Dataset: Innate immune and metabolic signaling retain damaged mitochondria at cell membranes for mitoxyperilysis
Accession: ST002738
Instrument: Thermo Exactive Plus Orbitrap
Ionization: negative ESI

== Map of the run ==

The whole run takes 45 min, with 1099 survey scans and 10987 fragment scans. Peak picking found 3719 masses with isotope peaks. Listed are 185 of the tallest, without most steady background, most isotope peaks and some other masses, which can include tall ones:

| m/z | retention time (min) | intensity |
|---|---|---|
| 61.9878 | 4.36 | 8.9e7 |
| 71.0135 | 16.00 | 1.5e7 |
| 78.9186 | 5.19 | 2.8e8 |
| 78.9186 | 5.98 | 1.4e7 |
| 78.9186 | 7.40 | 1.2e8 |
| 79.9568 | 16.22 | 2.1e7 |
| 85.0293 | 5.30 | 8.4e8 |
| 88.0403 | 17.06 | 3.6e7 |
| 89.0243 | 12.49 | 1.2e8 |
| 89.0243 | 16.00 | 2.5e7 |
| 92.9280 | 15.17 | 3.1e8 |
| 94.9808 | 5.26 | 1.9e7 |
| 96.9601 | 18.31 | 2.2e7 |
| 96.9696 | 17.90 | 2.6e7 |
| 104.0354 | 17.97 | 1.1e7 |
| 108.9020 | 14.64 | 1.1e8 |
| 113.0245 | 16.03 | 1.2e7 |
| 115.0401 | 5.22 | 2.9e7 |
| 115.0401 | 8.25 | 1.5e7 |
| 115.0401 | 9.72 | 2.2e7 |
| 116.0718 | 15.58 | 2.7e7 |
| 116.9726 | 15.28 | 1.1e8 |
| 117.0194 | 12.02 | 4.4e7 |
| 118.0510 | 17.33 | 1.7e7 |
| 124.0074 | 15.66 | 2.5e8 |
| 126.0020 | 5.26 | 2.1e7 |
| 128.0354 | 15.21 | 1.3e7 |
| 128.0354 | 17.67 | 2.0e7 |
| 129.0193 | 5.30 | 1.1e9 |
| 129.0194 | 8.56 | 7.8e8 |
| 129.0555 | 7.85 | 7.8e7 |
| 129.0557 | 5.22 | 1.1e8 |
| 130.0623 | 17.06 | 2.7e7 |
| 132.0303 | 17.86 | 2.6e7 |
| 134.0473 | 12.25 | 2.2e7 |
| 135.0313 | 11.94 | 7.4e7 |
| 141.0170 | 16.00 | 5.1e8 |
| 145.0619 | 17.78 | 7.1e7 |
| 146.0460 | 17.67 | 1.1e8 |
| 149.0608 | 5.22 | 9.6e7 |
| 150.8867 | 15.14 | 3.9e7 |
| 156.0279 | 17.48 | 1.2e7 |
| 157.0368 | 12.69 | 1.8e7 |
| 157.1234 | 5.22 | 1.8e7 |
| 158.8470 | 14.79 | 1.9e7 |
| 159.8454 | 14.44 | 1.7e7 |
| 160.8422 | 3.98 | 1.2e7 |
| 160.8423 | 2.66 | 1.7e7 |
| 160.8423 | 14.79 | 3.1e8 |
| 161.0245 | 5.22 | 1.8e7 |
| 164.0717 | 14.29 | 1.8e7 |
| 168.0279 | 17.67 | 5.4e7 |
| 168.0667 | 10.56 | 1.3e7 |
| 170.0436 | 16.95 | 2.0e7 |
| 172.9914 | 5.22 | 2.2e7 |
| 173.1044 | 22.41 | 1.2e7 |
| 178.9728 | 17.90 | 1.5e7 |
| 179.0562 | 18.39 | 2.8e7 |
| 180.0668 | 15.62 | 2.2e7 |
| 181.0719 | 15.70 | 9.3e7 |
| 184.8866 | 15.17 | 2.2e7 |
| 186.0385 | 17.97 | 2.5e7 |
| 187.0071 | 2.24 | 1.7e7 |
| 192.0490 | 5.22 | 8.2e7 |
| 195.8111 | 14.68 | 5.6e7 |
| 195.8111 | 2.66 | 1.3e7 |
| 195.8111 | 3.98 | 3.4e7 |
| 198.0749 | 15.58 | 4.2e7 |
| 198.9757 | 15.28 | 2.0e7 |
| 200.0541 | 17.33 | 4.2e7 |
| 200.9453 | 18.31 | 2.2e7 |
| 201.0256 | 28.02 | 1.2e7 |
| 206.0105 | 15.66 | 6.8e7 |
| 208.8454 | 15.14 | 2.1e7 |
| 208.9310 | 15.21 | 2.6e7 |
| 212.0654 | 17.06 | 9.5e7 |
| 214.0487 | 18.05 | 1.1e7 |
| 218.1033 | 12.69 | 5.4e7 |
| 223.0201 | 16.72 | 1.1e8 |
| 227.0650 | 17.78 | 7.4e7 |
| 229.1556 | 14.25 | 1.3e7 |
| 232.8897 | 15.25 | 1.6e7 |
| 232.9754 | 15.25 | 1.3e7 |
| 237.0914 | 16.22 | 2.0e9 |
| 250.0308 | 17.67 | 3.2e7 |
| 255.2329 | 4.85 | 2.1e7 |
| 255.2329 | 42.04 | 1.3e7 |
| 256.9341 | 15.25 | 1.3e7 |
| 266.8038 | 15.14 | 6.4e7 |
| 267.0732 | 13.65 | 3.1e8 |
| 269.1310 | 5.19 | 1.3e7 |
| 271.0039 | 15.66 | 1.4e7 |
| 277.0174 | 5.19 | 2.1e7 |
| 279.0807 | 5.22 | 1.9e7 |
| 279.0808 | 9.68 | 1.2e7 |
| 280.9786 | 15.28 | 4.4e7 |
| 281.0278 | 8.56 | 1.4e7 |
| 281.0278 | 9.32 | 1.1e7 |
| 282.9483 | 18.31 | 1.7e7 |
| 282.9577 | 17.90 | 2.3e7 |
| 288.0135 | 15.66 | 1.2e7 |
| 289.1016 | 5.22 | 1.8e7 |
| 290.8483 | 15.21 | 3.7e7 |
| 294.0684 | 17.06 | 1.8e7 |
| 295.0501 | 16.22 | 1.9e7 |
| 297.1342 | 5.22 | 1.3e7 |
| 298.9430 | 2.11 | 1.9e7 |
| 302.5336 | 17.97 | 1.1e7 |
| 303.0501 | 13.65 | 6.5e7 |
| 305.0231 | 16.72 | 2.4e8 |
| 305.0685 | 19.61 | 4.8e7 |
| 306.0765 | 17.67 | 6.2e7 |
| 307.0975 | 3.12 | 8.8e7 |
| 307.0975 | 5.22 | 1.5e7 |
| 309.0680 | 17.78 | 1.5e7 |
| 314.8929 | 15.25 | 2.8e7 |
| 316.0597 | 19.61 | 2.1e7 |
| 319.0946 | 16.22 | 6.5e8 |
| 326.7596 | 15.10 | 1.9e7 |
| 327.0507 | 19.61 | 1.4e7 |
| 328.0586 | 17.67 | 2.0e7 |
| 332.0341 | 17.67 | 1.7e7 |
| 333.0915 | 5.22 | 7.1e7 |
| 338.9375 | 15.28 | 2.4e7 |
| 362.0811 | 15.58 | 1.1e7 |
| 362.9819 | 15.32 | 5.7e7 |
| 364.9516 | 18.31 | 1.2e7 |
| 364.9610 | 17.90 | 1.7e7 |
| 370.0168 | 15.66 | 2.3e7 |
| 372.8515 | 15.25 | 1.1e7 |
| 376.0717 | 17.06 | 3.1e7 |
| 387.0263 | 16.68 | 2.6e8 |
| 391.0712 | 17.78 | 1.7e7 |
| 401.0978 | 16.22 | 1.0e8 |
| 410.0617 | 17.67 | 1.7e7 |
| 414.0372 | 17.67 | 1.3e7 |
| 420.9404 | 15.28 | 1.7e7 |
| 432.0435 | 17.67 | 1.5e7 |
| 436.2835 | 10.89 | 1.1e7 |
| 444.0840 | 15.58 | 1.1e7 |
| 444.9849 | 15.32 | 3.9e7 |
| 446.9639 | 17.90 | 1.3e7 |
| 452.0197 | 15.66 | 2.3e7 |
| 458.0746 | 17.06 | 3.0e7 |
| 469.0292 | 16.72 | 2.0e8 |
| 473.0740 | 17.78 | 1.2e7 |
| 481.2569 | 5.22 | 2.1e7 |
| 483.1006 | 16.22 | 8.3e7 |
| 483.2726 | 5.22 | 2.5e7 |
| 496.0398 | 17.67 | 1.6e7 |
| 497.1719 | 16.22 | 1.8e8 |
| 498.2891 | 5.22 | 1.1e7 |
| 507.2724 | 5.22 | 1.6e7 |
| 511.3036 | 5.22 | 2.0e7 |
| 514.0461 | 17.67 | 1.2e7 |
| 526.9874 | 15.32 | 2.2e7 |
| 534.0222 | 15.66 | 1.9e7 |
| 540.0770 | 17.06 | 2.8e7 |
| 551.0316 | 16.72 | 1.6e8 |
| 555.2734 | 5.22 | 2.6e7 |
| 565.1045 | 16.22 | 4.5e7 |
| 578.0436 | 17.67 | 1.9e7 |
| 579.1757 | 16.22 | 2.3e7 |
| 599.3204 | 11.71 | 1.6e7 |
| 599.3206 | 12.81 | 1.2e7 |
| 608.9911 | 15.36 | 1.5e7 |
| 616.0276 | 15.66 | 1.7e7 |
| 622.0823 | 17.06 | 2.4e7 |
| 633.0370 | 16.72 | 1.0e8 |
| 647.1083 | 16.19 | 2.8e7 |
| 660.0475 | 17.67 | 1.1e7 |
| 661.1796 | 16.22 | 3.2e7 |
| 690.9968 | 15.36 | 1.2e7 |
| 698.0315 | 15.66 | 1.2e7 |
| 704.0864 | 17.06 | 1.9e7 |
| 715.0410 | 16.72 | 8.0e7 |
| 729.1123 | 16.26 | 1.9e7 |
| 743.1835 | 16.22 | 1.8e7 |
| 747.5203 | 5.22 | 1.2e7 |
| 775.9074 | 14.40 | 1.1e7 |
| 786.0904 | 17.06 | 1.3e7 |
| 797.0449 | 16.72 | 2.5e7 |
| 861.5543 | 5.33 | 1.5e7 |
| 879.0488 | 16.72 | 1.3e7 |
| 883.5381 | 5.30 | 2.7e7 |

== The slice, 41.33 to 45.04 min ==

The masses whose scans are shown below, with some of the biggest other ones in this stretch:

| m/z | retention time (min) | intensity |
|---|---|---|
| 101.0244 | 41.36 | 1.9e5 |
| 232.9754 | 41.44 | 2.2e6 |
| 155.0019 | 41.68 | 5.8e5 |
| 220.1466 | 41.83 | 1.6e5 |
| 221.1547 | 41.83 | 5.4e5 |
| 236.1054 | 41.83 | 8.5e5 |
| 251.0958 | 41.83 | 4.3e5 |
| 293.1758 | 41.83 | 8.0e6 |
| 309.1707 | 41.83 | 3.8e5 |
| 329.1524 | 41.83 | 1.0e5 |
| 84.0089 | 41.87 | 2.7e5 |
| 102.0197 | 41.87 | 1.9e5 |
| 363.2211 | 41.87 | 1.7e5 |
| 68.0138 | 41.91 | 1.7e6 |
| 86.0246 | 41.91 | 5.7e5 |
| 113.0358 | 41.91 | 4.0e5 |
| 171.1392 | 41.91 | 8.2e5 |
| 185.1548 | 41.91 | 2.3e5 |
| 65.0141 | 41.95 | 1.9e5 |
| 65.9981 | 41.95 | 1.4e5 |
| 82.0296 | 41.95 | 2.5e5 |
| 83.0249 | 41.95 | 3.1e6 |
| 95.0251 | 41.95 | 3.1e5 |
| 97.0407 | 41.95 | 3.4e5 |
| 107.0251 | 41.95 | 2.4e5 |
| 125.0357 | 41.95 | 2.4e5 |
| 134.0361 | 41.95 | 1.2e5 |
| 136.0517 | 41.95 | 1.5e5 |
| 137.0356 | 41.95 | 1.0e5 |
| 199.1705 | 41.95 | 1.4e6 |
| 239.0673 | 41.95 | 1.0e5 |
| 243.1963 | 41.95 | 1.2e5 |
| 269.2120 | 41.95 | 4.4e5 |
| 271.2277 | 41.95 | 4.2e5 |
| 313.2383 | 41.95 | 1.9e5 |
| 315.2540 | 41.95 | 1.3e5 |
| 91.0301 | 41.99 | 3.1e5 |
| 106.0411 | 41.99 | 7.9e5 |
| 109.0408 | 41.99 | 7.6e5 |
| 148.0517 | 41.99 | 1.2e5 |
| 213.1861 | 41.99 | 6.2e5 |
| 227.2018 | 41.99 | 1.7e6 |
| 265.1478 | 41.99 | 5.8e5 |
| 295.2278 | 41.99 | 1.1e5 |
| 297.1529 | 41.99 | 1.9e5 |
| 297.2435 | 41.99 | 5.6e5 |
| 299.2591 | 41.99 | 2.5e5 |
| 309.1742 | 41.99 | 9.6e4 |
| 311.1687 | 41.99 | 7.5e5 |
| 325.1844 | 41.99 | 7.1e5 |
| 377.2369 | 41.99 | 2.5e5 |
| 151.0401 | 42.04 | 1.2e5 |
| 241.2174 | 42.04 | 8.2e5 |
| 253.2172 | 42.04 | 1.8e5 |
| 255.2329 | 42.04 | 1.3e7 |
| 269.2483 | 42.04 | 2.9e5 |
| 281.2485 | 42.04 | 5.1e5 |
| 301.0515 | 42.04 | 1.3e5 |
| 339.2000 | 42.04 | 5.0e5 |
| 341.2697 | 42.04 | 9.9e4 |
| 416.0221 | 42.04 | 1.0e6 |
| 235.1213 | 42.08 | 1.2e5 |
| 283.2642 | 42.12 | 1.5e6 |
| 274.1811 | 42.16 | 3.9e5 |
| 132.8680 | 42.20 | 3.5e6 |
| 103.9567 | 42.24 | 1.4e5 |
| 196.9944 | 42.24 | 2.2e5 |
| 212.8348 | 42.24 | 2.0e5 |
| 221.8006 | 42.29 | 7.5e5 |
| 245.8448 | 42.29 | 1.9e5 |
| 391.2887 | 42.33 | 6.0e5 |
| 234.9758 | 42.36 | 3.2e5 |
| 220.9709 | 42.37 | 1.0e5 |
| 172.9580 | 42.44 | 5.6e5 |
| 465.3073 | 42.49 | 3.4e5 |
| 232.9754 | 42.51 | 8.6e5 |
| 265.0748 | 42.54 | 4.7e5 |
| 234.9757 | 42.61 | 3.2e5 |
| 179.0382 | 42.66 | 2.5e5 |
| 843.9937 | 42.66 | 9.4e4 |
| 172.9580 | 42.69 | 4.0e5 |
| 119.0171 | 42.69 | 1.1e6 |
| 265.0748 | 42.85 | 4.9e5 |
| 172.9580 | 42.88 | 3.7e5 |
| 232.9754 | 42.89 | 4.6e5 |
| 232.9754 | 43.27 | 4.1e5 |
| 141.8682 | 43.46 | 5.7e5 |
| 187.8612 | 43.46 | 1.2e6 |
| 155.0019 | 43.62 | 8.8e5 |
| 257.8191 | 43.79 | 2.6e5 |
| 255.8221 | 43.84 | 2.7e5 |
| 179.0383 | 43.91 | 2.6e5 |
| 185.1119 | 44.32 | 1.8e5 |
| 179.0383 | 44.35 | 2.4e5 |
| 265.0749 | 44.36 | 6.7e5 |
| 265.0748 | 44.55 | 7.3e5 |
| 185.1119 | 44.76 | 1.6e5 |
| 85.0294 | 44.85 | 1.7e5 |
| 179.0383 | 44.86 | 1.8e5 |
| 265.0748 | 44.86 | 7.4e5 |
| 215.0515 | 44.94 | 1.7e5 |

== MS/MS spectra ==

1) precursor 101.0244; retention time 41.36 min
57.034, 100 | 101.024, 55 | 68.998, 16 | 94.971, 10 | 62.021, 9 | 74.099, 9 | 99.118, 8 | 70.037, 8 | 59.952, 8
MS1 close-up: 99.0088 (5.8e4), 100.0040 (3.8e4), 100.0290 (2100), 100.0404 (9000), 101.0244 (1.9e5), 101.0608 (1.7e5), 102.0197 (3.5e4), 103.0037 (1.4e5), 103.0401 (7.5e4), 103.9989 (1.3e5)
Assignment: Composition C4H5O3-; not identified further. A better scan would help confirm this. Confidence 0.98.
Annotated peaks:
m/z 57.034 C3H5O- (CO2 lost)
m/z 68.998 C3HO2- (CH4O lost)
m/z 101.024 C4H5O3- (precursor)

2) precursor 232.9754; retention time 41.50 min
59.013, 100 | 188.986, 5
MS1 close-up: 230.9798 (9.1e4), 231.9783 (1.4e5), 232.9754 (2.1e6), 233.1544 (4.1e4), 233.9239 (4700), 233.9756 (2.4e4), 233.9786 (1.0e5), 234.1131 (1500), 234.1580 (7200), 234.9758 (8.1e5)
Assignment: Candidate ion formulas, none certain: C7H5O7S-, score 0.46. Fragments with one fitting formula: 59.013 C2H3O2-.

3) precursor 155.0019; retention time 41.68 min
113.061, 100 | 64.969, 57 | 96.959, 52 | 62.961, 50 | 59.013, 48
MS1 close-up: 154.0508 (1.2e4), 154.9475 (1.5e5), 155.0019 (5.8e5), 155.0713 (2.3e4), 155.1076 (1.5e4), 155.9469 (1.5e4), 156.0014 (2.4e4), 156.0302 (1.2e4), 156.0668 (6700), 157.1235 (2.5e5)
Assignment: Ion formula probably C3H7O5S-.

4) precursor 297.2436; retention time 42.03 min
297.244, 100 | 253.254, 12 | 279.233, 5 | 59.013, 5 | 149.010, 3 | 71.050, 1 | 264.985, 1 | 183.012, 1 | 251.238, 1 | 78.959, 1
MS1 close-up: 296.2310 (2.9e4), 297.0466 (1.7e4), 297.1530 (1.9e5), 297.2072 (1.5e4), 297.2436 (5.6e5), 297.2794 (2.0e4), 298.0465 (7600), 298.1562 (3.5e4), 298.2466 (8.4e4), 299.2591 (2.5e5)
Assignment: Candidate ion formulas, none certain: C18H33O3-, score 0.96. If C18H33O3-: fragment formulas: 279.233 C18H31O2-, 253.254 C17H33O-, 251.238 C17H31O-, 71.050 C4H7O-, 59.013 C2H3O2-. Mass differences fit H2O to 279.233, CO2 to 253.254.

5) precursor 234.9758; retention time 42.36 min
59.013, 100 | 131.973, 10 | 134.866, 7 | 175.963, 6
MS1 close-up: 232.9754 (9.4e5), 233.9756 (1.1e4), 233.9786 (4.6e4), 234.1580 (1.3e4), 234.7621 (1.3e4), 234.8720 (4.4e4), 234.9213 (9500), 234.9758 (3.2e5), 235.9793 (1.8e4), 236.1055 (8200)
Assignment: Candidate ion formulas, none certain: C6H4ClN2O6-, score 0.23. Fragments with one fitting formula: 59.013 C2H3O2-.

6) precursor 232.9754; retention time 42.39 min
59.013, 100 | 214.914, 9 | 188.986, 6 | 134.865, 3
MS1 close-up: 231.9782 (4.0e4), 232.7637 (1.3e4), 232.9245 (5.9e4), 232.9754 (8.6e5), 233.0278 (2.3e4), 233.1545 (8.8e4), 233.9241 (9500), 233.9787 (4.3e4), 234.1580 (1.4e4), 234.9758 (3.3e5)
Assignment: Candidate ion formulas, none certain: C7H5O7S-, score 0.09. Fragments with one fitting formula: 59.013 C2H3O2-.

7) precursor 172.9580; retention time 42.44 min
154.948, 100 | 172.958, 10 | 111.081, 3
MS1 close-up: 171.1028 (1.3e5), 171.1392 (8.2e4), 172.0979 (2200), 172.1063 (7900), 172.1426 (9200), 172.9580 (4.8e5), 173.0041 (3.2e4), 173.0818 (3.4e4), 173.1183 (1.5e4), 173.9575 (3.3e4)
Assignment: Likely inorganic or metal-containing ion. Confidence 0.80.

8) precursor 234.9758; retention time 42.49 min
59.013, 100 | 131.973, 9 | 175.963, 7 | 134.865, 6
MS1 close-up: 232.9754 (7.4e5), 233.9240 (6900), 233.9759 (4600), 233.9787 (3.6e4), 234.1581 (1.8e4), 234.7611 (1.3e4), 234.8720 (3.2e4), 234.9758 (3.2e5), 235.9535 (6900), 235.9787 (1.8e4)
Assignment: Candidate ion formulas, none certain: C6H4ClN2O6-, score 0.26. Fragments with one fitting formula: 59.013 C2H3O2-.

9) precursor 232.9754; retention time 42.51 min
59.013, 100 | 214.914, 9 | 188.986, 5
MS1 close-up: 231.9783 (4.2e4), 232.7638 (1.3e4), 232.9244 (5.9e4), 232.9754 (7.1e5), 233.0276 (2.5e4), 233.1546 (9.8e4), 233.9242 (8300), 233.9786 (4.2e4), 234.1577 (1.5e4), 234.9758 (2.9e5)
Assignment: Candidate ion formulas, none certain: C7H5O7S-, score 0.49. Fragments with one fitting formula: 59.013 C2H3O2-.

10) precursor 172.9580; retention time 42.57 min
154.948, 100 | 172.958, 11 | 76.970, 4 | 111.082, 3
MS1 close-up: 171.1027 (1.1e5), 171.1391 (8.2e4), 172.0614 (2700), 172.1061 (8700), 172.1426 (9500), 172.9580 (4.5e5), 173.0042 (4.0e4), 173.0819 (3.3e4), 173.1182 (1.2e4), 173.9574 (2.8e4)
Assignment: Likely inorganic or metal-containing ion. Confidence 0.80.

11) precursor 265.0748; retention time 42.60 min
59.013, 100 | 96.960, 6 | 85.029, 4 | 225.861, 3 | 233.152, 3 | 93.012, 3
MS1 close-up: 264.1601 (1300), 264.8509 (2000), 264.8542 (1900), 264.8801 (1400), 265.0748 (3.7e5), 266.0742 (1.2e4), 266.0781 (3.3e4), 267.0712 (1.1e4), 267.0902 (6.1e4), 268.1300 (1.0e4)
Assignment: Candidate ion formulas, none certain: C10H17O6S-, score 0.55; C13H14ClN2O2-, score 0.13. If right, neutral C10H18O6S, [M-H]-. If C10H17O6S-: assigned product ions: 96.960 HO4S-, 59.013 C2H3O2-.

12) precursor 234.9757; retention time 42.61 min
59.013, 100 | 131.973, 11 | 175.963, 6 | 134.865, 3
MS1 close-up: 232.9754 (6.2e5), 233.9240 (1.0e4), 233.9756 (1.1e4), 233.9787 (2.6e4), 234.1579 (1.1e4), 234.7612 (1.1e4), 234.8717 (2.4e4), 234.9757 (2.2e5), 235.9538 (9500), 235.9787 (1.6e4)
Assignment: Candidate ion formulas, none certain: C6H4ClN2O6-, score 0.23. Fragments with one fitting formula: 59.013 C2H3O2-.

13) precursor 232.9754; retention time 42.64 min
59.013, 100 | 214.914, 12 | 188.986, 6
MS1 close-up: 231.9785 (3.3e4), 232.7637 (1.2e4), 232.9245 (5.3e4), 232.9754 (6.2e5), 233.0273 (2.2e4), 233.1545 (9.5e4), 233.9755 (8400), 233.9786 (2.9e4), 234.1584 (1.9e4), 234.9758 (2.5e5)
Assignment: Candidate ion formulas, none certain: C7H5O7S-, score 0.38. Fragments with one fitting formula: 59.013 C2H3O2-.

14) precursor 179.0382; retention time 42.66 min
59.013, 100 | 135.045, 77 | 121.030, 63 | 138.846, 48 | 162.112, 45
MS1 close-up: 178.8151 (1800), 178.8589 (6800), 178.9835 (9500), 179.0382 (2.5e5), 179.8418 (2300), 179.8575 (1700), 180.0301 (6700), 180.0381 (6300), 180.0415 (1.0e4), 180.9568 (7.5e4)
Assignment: Ion formula probably C6H11O4S-.

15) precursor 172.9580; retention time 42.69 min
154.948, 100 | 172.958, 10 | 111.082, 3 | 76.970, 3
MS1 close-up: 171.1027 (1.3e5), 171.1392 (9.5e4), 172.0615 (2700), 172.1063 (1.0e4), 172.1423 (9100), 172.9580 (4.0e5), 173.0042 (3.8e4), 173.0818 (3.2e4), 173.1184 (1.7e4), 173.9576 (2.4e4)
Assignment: Likely inorganic or metal-containing ion. Confidence 0.80.

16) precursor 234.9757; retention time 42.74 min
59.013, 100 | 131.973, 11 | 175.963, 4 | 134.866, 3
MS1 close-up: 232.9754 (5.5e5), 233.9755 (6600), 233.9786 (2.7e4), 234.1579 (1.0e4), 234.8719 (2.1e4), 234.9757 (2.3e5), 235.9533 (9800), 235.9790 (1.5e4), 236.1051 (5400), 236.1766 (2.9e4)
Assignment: Candidate ion formulas, none certain: C6H4ClN2O6-, score 0.22. Fragments with one fitting formula: 59.013 C2H3O2-.

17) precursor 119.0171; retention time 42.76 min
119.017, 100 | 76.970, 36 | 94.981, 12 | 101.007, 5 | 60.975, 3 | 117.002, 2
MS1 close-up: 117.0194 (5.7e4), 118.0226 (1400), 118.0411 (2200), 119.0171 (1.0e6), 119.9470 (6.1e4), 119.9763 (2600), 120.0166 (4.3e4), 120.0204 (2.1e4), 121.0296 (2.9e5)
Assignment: Likely inorganic or metal-containing ion. Confidence 0.80.

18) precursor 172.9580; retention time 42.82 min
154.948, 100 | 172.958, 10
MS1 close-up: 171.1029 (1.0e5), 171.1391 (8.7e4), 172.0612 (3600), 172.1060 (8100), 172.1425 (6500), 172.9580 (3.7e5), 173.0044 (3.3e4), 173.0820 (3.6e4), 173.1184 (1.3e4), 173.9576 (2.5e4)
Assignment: Likely inorganic or metal-containing ion. Confidence 0.80.

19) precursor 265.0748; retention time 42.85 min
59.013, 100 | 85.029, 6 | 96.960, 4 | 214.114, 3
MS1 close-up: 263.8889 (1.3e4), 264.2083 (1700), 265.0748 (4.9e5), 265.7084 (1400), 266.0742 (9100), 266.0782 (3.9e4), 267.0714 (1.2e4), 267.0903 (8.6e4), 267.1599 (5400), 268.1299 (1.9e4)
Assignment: Fragments with one fitting formula: 85.029 C4H5O2-, 59.013 C2H3O2-.

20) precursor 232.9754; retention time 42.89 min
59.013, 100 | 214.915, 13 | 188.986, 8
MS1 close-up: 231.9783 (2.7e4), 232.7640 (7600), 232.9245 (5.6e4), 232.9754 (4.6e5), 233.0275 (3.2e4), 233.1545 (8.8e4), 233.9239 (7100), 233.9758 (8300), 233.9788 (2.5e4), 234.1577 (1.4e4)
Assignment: Candidate ion formulas, none certain: C7H5O7S-, score 0.45. Fragments with one fitting formula: 59.013 C2H3O2-.

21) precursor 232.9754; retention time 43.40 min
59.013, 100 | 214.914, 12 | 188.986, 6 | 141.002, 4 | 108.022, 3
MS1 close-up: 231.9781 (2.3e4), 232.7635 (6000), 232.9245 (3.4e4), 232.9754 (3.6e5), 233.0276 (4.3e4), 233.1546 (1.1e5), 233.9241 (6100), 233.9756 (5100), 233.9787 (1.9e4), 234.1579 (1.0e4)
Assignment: Candidate ion formulas, none certain: C7H5O7S-, score 0.22. Fragments with one fitting formula: 59.013 C2H3O2-.

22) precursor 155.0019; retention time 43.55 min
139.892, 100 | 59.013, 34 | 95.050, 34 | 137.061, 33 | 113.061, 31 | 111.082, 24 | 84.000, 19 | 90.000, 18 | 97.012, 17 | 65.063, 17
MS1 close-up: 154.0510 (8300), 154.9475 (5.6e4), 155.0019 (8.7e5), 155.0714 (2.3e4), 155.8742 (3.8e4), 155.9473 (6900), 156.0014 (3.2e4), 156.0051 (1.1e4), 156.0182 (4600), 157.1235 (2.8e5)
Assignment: Fragments with one fitting formula: 59.013 C2H3O2-.

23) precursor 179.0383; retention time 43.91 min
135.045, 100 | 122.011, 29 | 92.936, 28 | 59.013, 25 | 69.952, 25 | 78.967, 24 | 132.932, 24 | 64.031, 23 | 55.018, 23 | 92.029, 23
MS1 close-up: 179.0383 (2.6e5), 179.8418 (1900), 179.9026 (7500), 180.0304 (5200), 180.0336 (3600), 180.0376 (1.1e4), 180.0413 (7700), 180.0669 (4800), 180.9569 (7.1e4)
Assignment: Fragments with one fitting formula: 59.013 C2H3O2-, 55.018 C3H3O-.

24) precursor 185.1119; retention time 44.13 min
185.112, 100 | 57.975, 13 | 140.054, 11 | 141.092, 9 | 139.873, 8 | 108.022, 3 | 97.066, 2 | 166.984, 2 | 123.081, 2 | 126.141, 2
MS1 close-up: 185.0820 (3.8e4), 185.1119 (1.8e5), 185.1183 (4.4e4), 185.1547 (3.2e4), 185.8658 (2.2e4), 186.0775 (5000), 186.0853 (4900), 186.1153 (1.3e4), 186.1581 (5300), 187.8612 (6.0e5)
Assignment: Ion C9H17N2S-, likely [M-H]- of C9H18N2S; structure open.

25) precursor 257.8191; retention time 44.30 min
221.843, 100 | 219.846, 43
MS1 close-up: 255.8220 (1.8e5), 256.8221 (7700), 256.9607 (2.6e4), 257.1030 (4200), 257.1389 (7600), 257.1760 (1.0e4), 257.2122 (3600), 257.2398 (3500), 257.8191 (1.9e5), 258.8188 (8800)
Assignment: Likely inorganic or metal-containing ion. Confidence 0.65.

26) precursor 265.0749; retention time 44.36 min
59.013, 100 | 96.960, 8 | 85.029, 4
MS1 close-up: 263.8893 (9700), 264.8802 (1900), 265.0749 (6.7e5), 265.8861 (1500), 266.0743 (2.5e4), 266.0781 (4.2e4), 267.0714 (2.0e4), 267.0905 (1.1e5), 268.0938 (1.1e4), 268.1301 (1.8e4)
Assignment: Candidate ion formulas, none certain: C10H17O6S-, score 0.74; C13H14ClN2O2-, score 0.17. If right, neutral C10H18O6S, [M-H]-. If C10H17O6S-: assigned product ions: 96.960 HO4S-, 59.013 C2H3O2-.

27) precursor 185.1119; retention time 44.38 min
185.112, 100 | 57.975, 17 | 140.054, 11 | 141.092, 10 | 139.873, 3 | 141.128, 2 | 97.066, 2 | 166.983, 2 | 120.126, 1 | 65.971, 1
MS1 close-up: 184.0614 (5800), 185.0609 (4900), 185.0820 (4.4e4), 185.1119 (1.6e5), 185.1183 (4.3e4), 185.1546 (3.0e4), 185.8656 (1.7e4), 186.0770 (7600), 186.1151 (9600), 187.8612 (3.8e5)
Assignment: [M-H]- of C9H18N2S; best candidate, uncertain: 3-cyclohexyl-1,1-dimethylthiourea, CN(C)C(=S)NC1CCCCC1. Confidence 0.66.
Annotated peaks:
m/z 57.975 CNS- (C8H17N lost)
m/z 140.054 C7H10NS- (C2H7N lost)
m/z 185.112 C9H17N2S- (precursor)
Ranked candidates for C9H18N2S [M-H]-:
3-cyclohexyl-1,1-dimethylthiourea, CN(C)C(=S)NC1CCCCC1 (0.66)
not listed (0.34)

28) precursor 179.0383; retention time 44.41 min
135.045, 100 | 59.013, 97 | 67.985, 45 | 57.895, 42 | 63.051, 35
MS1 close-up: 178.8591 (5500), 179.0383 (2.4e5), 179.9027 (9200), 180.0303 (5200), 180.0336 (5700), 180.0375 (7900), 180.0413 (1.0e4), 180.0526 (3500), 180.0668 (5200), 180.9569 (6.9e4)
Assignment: Ion formula probably C6H11O4S-.

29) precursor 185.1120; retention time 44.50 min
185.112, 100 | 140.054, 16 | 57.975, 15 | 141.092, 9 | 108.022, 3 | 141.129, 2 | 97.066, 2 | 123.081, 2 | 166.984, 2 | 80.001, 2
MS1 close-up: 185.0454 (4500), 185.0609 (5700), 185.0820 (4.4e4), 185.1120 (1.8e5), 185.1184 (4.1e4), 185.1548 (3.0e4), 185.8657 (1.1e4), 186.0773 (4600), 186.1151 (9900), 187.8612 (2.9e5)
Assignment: [M-H]- of C9H18N2S; best candidate, uncertain: 3-cyclohexyl-1,1-dimethylthiourea, CN(C)C(=S)NC1CCCCC1. Confidence 0.67.
Annotated peaks:
m/z 57.975 CNS- (C8H17N lost)
m/z 140.054 C7H10NS- (C2H7N lost)
m/z 185.112 C9H17N2S- (precursor)
Ranked candidates for C9H18N2S [M-H]-:
3-cyclohexyl-1,1-dimethylthiourea, CN(C)C(=S)NC1CCCCC1 (0.67)
not listed (0.33)

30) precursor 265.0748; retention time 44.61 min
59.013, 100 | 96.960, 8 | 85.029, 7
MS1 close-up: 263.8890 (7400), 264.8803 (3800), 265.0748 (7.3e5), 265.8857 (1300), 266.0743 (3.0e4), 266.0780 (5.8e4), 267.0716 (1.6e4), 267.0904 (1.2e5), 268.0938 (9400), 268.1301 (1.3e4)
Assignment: Candidate ion formulas, none certain: C10H17O6S-, score 0.54; C13H14ClN2O2-, score 0.10. If right, neutral C10H18O6S, [M-H]-. If C10H17O6S-: fragments: 96.960 HO4S-, 85.029 C4H5O2-, 59.013 C2H3O2-.

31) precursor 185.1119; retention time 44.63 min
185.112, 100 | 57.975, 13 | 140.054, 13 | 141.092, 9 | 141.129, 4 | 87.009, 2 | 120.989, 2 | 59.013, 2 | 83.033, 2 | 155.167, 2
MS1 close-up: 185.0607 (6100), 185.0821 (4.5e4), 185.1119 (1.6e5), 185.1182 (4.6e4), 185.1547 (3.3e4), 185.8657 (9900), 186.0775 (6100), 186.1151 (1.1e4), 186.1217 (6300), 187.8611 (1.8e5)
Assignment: [M-H]- of C9H18N2S; best candidate, uncertain: 3-cyclohexyl-1,1-dimethylthiourea, CN(C)C(=S)NC1CCCCC1.

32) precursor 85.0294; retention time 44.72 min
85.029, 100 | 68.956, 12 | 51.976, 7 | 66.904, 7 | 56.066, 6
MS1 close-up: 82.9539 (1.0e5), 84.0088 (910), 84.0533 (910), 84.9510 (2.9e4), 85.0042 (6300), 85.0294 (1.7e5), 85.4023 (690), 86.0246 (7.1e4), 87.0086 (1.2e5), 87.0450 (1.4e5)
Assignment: Ion formula probably C4H5O2-.

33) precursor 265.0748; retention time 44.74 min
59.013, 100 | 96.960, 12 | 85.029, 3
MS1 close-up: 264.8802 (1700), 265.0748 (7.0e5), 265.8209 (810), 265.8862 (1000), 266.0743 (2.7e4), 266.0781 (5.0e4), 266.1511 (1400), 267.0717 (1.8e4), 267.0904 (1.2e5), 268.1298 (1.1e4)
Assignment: Candidate ion formulas, none certain: C10H17O6S-, score 0.78. If right, neutral C10H18O6S, [M-H]-. If C10H17O6S-: assigned ions: 96.960 HO4S-, 59.013 C2H3O2-.

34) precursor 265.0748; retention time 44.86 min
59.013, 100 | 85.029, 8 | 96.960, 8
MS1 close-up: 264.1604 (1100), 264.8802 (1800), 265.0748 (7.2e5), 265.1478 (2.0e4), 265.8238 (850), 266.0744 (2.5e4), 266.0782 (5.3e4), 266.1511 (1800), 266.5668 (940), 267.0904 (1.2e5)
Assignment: Candidate ion formulas, none certain: C10H17O6S-, score 0.81. If right, neutral C10H18O6S, [M-H]-. If C10H17O6S-: fragments: 96.960 HO4S-, 85.029 C4H5O2-, 59.013 C2H3O2-.

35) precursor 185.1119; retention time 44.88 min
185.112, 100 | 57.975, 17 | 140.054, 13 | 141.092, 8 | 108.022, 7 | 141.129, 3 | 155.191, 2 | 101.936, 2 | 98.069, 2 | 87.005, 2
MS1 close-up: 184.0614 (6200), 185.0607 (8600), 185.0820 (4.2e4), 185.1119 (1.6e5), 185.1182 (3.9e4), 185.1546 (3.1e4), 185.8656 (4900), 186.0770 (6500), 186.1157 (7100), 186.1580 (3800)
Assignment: [M-H]- of C9H18N2S; best candidate, uncertain: 3-cyclohexyl-1,1-dimethylthiourea, CN(C)C(=S)NC1CCCCC1. Confidence 0.66.
Annotated peaks:
m/z 57.975 CNS- (C8H17N lost)
m/z 140.054 C7H10NS- (C2H7N lost)
m/z 185.112 C9H17N2S- (precursor)
Ranked candidates for C9H18N2S [M-H]-:
3-cyclohexyl-1,1-dimethylthiourea, CN(C)C(=S)NC1CCCCC1 (0.66)
not listed (0.34)

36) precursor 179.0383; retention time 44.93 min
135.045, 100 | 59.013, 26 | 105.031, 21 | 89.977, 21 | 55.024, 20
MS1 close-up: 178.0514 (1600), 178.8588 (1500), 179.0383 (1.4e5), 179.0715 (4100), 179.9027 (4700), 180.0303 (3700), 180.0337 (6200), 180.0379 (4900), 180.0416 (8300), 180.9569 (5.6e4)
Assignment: Ion formula probably C6H11O4S-. A better scan would help confirm this.

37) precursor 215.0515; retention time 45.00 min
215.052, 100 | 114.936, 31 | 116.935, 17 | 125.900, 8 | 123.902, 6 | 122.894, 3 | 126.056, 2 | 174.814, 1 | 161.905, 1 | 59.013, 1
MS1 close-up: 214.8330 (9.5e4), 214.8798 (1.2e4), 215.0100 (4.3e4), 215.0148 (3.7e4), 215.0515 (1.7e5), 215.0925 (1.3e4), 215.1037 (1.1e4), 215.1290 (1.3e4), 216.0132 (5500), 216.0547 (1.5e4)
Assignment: Likely inorganic or metal-containing ion. Confidence 0.80. The spectrum may be mixed.

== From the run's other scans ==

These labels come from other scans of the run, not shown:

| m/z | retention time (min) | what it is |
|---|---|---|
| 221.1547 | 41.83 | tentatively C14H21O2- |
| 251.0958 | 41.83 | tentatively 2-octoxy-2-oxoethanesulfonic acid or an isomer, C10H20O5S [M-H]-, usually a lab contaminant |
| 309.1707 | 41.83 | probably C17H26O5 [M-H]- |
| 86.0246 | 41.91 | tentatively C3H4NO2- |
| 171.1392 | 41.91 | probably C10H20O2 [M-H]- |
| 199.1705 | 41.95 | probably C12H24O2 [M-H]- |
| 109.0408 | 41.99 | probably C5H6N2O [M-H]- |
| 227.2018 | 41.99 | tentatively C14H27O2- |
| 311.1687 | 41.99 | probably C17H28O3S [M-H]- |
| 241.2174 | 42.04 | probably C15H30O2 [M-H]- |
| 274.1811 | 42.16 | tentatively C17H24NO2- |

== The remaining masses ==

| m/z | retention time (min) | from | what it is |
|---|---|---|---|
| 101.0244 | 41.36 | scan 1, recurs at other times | probably C4H5O3- (perhaps background, or a peak's tail) |
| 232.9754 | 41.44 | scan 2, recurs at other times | unknown (perhaps background, or a peak's tail) |
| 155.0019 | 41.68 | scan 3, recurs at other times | tentatively C3H7O5S- (perhaps background, or a peak's tail) |
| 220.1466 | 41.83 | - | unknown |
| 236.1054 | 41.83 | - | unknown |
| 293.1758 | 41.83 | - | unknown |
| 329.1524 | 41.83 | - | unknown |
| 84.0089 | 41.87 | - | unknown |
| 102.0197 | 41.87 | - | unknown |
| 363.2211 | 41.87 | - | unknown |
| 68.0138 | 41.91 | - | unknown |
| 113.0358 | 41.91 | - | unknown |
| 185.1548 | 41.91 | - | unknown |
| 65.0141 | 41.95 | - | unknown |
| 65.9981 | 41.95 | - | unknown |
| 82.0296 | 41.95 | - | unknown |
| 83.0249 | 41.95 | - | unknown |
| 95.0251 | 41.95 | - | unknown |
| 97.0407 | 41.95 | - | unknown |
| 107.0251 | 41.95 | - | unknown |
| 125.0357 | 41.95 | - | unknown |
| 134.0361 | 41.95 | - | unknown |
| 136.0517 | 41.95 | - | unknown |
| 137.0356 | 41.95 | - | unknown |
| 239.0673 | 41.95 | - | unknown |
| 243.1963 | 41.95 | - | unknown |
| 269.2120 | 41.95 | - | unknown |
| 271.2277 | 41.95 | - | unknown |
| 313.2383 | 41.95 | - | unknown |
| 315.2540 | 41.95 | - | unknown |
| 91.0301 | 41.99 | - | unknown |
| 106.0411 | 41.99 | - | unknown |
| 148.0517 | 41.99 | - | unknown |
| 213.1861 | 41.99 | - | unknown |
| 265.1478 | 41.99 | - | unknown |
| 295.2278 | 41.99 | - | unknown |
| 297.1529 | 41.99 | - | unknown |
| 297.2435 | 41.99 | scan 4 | unknown |
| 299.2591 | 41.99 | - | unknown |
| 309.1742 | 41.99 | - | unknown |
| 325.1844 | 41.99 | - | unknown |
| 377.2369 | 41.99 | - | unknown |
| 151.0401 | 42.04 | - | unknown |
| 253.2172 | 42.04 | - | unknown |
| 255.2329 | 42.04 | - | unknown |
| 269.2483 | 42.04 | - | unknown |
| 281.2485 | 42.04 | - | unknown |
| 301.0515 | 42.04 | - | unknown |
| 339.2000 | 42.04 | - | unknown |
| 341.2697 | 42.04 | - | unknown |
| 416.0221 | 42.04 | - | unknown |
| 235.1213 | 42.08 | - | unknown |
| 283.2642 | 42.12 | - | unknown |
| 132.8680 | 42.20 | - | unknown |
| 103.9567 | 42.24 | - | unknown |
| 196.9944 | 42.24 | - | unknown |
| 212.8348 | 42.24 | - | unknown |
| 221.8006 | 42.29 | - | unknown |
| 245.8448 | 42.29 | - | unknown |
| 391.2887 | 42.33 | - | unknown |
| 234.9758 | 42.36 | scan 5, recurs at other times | unknown (perhaps background, or a peak's tail) |
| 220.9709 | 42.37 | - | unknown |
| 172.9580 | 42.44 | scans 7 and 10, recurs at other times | probably an inorganic or metal-containing ion (perhaps background, or a peak's tail) |
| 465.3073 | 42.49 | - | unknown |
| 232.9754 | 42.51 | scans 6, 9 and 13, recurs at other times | unknown (perhaps background, or a peak's tail) |
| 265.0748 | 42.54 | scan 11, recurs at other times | unknown (perhaps background, or a peak's tail) |
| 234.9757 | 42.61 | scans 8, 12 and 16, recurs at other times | unknown (perhaps background, or a peak's tail) |
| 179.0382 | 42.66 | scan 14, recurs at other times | tentatively C6H11O4S- (perhaps background, or a peak's tail) |
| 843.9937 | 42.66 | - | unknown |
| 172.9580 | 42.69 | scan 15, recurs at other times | probably an inorganic or metal-containing ion (perhaps background, or a peak's tail) |
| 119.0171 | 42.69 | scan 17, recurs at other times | probably an inorganic or metal-containing ion (perhaps background, or a peak's tail) |
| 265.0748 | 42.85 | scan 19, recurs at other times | unknown (perhaps background, or a peak's tail) |
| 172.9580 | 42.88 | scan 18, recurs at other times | probably an inorganic or metal-containing ion (perhaps background, or a peak's tail) |
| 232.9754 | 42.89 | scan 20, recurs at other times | unknown (perhaps background, or a peak's tail) |
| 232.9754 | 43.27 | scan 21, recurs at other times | unknown (perhaps background, or a peak's tail) |
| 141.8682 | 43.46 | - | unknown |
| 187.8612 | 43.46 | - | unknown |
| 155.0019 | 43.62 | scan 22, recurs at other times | unknown (perhaps background, or a peak's tail) |
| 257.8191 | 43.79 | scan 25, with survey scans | probably an isotope peak of 255.8221 |
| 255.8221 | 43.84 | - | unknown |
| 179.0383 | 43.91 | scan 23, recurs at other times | unknown (perhaps background, or a peak's tail) |
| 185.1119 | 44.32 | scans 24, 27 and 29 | tentatively 3-cyclohexyl-1,1-dimethylthiourea, C9H18N2S [M-H]- |
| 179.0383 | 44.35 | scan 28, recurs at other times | tentatively C6H11O4S- (perhaps background, or a peak's tail) |
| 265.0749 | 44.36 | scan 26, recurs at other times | unknown (perhaps background, or a peak's tail) |
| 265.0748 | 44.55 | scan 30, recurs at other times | unknown (perhaps background, or a peak's tail) |
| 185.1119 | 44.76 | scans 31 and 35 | tentatively 3-cyclohexyl-1,1-dimethylthiourea, C9H18N2S [M-H]- |
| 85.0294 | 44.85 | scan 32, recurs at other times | tentatively C4H5O2- (perhaps background, or a peak's tail) |
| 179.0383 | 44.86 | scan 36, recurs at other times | tentatively C6H11O4S- (perhaps background, or a peak's tail) |
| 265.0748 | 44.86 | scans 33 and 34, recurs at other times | unknown (perhaps background, or a peak's tail) |
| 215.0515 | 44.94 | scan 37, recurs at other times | probably an inorganic or metal-containing ion (perhaps background, or a peak's tail) |